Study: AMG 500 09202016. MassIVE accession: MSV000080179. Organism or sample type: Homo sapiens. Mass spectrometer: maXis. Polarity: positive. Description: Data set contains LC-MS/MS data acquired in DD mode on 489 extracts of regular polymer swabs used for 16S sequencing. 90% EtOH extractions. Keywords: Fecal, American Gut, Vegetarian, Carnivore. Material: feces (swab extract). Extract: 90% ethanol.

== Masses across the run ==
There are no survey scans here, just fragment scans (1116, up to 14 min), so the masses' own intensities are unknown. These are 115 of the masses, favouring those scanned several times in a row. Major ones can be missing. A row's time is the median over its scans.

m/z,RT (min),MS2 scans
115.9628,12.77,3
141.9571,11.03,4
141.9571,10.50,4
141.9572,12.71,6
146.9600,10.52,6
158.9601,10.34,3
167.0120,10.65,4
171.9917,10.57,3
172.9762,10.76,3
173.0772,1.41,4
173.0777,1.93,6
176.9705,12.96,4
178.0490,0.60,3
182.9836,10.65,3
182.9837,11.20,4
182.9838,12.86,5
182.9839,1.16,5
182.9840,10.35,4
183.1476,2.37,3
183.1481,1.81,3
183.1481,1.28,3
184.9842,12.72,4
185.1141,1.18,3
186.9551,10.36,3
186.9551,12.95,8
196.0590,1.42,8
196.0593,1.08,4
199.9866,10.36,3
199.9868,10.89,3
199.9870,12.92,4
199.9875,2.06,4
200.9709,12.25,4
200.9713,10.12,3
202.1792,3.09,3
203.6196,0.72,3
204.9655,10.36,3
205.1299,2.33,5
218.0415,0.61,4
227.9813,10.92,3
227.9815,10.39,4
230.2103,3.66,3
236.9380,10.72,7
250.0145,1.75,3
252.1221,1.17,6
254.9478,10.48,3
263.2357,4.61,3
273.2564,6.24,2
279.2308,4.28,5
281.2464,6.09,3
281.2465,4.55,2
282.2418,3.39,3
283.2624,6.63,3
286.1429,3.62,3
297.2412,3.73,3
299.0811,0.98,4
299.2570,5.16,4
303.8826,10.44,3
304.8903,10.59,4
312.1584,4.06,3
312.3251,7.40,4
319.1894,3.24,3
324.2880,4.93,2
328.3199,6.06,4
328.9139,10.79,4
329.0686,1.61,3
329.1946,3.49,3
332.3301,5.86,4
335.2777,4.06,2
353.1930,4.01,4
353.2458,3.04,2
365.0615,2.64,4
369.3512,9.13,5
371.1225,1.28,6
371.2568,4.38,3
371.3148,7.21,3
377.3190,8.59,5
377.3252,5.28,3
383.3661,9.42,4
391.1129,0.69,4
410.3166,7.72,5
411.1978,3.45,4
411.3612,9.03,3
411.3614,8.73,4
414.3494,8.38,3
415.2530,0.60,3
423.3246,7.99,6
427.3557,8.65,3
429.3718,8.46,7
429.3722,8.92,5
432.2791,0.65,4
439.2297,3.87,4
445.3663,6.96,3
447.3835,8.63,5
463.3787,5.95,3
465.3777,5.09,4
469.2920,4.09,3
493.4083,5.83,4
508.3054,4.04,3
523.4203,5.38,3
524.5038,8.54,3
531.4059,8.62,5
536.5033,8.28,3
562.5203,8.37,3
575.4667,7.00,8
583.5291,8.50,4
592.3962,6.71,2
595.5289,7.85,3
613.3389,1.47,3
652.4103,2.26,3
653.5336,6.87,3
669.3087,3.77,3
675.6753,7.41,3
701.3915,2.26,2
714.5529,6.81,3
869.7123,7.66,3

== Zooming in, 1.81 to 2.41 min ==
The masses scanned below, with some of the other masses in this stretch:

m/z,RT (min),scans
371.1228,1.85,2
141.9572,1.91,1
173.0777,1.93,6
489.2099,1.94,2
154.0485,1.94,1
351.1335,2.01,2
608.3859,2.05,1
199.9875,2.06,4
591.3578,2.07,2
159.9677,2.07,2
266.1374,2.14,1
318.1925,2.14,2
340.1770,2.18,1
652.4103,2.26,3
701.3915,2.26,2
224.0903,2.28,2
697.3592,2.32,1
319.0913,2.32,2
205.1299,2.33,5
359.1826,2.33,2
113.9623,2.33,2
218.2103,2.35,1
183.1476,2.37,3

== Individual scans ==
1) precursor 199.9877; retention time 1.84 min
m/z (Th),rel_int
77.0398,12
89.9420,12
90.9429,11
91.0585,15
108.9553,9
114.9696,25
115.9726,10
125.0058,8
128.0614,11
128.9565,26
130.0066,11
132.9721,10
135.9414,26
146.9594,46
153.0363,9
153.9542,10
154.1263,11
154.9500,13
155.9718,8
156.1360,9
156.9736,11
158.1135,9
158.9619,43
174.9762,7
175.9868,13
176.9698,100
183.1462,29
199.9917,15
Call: Likely inorganic or metal-containing ion. A better scan would help confirm this.

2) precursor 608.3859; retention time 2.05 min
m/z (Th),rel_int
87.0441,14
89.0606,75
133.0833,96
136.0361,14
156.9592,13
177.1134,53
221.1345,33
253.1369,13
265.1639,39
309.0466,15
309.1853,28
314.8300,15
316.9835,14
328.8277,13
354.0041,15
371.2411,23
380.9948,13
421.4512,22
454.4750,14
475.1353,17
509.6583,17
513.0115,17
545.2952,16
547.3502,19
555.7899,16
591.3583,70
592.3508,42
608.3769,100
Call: Ion formula C26H58NO14+; adduct and structure open. A better scan would help confirm this.

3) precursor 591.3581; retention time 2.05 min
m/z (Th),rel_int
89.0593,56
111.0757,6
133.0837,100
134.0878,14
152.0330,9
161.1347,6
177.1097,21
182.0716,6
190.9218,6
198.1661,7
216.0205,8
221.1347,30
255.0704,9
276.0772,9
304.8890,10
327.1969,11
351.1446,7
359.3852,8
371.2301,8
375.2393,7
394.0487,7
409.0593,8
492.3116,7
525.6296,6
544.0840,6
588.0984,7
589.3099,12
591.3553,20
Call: Ion formula C26H55O14+; adduct and structure open. Much of the strong signal is not assigned to this ion.

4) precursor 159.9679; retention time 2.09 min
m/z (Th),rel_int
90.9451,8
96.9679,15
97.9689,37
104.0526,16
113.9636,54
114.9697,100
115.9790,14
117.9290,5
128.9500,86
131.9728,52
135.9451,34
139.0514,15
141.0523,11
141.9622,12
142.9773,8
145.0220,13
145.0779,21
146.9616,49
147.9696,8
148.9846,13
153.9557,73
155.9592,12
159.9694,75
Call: Likely inorganic or metal-containing ion.

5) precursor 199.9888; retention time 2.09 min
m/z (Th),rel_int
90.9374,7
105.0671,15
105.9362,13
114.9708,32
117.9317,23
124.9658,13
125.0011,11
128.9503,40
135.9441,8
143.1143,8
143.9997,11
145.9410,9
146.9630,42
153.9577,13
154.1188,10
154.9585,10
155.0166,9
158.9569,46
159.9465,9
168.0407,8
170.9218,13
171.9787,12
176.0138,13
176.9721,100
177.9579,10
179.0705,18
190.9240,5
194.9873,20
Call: Likely inorganic or metal-containing ion.

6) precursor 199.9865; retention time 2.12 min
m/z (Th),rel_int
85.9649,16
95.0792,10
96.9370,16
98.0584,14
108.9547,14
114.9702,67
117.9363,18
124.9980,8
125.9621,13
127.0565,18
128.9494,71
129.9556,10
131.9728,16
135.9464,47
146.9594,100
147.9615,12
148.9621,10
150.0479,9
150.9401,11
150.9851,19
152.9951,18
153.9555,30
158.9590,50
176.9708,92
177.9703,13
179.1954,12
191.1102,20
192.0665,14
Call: Likely inorganic or metal-containing ion.

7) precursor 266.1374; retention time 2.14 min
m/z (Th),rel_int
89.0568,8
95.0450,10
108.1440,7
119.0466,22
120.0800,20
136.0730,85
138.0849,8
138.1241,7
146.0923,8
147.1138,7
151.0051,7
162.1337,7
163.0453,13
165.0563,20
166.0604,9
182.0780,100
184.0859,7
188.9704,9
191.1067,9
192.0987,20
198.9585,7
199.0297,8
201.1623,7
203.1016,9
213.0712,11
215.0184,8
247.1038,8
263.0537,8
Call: Mass differences fit C6H10O4 to 120.0800. Small ions: 120.0800 C8H10N+. Often a marker: 120.0800 (phenylalanine immonium); isomers are possible. Formula: undetermined. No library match.

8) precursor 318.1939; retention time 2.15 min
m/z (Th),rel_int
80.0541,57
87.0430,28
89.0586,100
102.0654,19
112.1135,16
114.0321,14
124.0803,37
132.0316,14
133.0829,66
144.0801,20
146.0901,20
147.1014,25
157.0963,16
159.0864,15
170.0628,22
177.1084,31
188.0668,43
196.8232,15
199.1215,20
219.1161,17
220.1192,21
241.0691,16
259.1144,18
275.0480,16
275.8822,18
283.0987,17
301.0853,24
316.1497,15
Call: Small ions: 144.0801 C10H10N+, 89.0586 C4H9O2+, 87.0430 C4H7O2+. Often a marker: 89.0586 (polyethylene glycol unit); isomers are possible. Formula: undetermined. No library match.

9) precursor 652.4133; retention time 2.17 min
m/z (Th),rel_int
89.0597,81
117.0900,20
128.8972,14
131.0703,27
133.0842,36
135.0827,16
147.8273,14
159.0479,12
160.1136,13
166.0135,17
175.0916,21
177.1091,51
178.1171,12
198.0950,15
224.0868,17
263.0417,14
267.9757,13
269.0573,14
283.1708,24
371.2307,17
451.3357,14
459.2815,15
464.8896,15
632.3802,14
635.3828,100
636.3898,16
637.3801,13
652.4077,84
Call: Ion formula C28H62NO15+; adduct and structure open. A better scan would help confirm this.

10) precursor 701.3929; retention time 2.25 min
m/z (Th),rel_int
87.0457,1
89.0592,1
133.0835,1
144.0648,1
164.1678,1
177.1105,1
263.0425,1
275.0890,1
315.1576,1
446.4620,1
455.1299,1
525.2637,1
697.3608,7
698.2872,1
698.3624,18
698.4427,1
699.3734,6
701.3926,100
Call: Best ion formula, uncertain: C30H62NaO16+. Another ion of the same compound would help confirm this.

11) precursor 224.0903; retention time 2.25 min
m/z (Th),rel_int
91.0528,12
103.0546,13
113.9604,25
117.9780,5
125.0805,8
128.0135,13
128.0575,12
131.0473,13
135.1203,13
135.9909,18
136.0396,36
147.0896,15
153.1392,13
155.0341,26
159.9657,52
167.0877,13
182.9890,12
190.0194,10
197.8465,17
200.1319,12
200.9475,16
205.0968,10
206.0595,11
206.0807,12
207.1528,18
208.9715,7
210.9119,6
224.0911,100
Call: Ion formula C11H14NO4+; adduct and structure open. A better scan would help confirm this.

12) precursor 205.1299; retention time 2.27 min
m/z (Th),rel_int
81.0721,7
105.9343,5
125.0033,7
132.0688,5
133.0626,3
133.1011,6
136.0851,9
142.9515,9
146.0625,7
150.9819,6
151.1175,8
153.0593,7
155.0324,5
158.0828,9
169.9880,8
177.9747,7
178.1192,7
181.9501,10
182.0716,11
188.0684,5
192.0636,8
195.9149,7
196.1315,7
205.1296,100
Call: Ion formula C10H18N2NaO+; adduct and structure open. Another ion of the same compound would help confirm this.

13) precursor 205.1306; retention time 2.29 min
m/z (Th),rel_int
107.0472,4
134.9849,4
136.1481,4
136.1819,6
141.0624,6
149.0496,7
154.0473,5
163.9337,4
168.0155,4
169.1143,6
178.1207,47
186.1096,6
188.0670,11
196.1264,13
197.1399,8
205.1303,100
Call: Ion formula C10H18N2NaO+; adduct and structure open. Another ion of the same compound would help confirm this.

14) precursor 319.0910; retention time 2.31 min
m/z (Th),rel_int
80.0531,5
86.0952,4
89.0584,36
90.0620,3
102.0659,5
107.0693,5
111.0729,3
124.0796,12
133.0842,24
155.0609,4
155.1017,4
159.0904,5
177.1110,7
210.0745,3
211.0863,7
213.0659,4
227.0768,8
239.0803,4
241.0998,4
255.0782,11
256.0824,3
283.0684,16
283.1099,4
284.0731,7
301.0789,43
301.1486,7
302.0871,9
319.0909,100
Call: Likely formula C15H14N2O6 ([M+H]+, ion C15H15N2O6+).
Annotated peaks:
319.0909 = C15H15N2O6+ (precursor)
302.0871 = C15H14N2O5+•
301.0789 = C15H13N2O5+
283.0684 = C15H11N2O4+
239.0803 = C14H11N2O2+
211.0863 = C13H11N2O+
210.0745 = C10H12NO4+
159.0904 = C10H11N2+
89.0584 = C4H9O2+

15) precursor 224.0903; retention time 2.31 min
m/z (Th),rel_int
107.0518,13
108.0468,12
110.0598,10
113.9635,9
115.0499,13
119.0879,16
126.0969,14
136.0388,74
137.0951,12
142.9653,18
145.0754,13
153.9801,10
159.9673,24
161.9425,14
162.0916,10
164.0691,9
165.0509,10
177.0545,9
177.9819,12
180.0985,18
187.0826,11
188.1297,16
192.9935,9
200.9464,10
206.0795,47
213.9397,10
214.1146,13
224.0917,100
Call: Likely formula C11H13NO4 ([M+H]+, ion C11H14NO4+).

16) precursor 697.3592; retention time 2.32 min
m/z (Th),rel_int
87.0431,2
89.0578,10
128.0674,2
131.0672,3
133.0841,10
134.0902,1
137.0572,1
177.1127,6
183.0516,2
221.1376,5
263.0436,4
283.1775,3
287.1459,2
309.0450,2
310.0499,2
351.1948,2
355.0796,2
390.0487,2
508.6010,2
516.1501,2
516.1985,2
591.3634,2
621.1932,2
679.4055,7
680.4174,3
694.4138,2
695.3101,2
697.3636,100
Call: Best ion formula, uncertain: C32H57O16+.

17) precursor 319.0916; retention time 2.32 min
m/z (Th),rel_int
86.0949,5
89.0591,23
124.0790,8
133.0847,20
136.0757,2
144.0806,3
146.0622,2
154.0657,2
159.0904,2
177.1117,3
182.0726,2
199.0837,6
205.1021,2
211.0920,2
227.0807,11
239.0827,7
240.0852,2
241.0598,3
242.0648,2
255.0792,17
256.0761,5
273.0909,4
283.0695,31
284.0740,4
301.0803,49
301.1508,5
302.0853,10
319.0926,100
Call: Likely formula C15H14N2O6 ([M+H]+, ion C15H15N2O6+).
Annotated peaks:
319.0926 = C15H15N2O6+ (precursor)
301.0803 = C15H13N2O5+
283.0695 = C15H11N2O4+
242.0648 = C10H12NO6+
241.0598 = C13H9N2O3+
227.0807 = C13H11N2O2+
199.0837 = C12H11N2O+
159.0904 = C10H11N2+
144.0806 = C10H10N+
136.0757 = C8H10NO+
89.0591 = C4H9O2+

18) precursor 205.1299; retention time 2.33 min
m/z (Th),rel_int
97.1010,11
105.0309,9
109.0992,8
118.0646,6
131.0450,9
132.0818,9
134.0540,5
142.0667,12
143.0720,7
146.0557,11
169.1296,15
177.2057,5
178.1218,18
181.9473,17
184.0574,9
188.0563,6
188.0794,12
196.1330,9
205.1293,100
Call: Ion formula C10H18N2NaO+; adduct and structure open. Another ion of the same compound would help confirm this.

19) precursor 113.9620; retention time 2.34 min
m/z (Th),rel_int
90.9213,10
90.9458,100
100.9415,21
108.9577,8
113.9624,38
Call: Probably not a sample metabolite as such: iron adduct ion, FeC2H4NO+. A better scan would help confirm this.

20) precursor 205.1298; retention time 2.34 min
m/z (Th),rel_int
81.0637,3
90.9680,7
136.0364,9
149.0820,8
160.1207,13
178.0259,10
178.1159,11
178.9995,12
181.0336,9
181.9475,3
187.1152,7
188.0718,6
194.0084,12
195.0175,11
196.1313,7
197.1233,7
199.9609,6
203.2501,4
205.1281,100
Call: Ion formula C10H18N2NaO+; adduct and structure open. Another ion of the same compound would help confirm this.

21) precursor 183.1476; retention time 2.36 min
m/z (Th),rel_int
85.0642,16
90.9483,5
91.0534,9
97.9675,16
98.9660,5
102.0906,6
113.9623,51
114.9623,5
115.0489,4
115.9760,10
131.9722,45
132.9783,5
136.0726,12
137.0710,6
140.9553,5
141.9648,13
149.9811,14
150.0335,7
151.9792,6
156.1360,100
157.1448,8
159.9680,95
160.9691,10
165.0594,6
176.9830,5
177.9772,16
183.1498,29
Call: Likely formula C10H18N2O ([M+H]+, ion C10H19N2O+). Much of the strong signal is not assigned to this ion.

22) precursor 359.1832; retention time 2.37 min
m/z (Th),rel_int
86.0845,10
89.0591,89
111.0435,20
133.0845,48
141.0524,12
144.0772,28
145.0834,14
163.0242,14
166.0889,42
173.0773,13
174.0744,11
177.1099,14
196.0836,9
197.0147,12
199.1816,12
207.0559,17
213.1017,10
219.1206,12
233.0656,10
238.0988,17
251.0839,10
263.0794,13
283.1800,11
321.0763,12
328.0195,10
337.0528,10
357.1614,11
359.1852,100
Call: Best ion formula, uncertain: C21H27O5+.

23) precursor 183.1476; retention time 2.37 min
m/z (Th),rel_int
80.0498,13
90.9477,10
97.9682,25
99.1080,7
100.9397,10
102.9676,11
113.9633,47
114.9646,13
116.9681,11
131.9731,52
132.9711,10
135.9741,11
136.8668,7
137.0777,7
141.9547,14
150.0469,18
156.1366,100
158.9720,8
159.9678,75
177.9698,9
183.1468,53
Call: Likely formula C10H18N2O ([M+H]+, ion C10H19N2O+). Much of the strong signal is not assigned to this ion.

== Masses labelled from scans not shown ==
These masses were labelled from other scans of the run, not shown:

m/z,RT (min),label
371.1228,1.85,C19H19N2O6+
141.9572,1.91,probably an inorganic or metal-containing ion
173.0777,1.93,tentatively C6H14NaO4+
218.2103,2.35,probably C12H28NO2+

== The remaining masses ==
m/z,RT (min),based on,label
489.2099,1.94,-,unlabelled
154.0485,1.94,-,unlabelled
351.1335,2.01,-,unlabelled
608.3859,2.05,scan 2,probably C26H58NO14+
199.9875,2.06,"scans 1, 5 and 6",probably an inorganic or metal-containing ion
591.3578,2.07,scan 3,probably C26H55O14+ (the spectrum may be mixed)
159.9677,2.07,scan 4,probably an inorganic or metal-containing ion
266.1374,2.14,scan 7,unlabelled
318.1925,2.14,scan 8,unlabelled
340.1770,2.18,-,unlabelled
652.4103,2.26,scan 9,probably C28H62NO15+
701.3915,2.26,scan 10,tentatively C30H62NaO16+
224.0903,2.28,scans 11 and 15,probably C11H13NO4 [M+H]+
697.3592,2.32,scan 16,tentatively C32H57O16+
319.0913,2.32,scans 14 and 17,probably C15H14N2O6 [M+H]+
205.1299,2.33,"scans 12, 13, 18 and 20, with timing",probably [M+Na]+ of the molecule that gives 183.1476 (C10H18N2O)
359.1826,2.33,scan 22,tentatively C21H27O5+
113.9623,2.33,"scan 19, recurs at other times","probably an iron adduct ion (perhaps background, or a peak's tail)"
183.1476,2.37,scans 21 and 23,probably C10H18N2O [M+H]+ (the spectrum may be mixed)

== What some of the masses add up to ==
- At 2.37 min, 2 masses probably come from one molecule, C10H18N2O: 183.1476 [M+H]+ and 205.1299 [M+Na]+.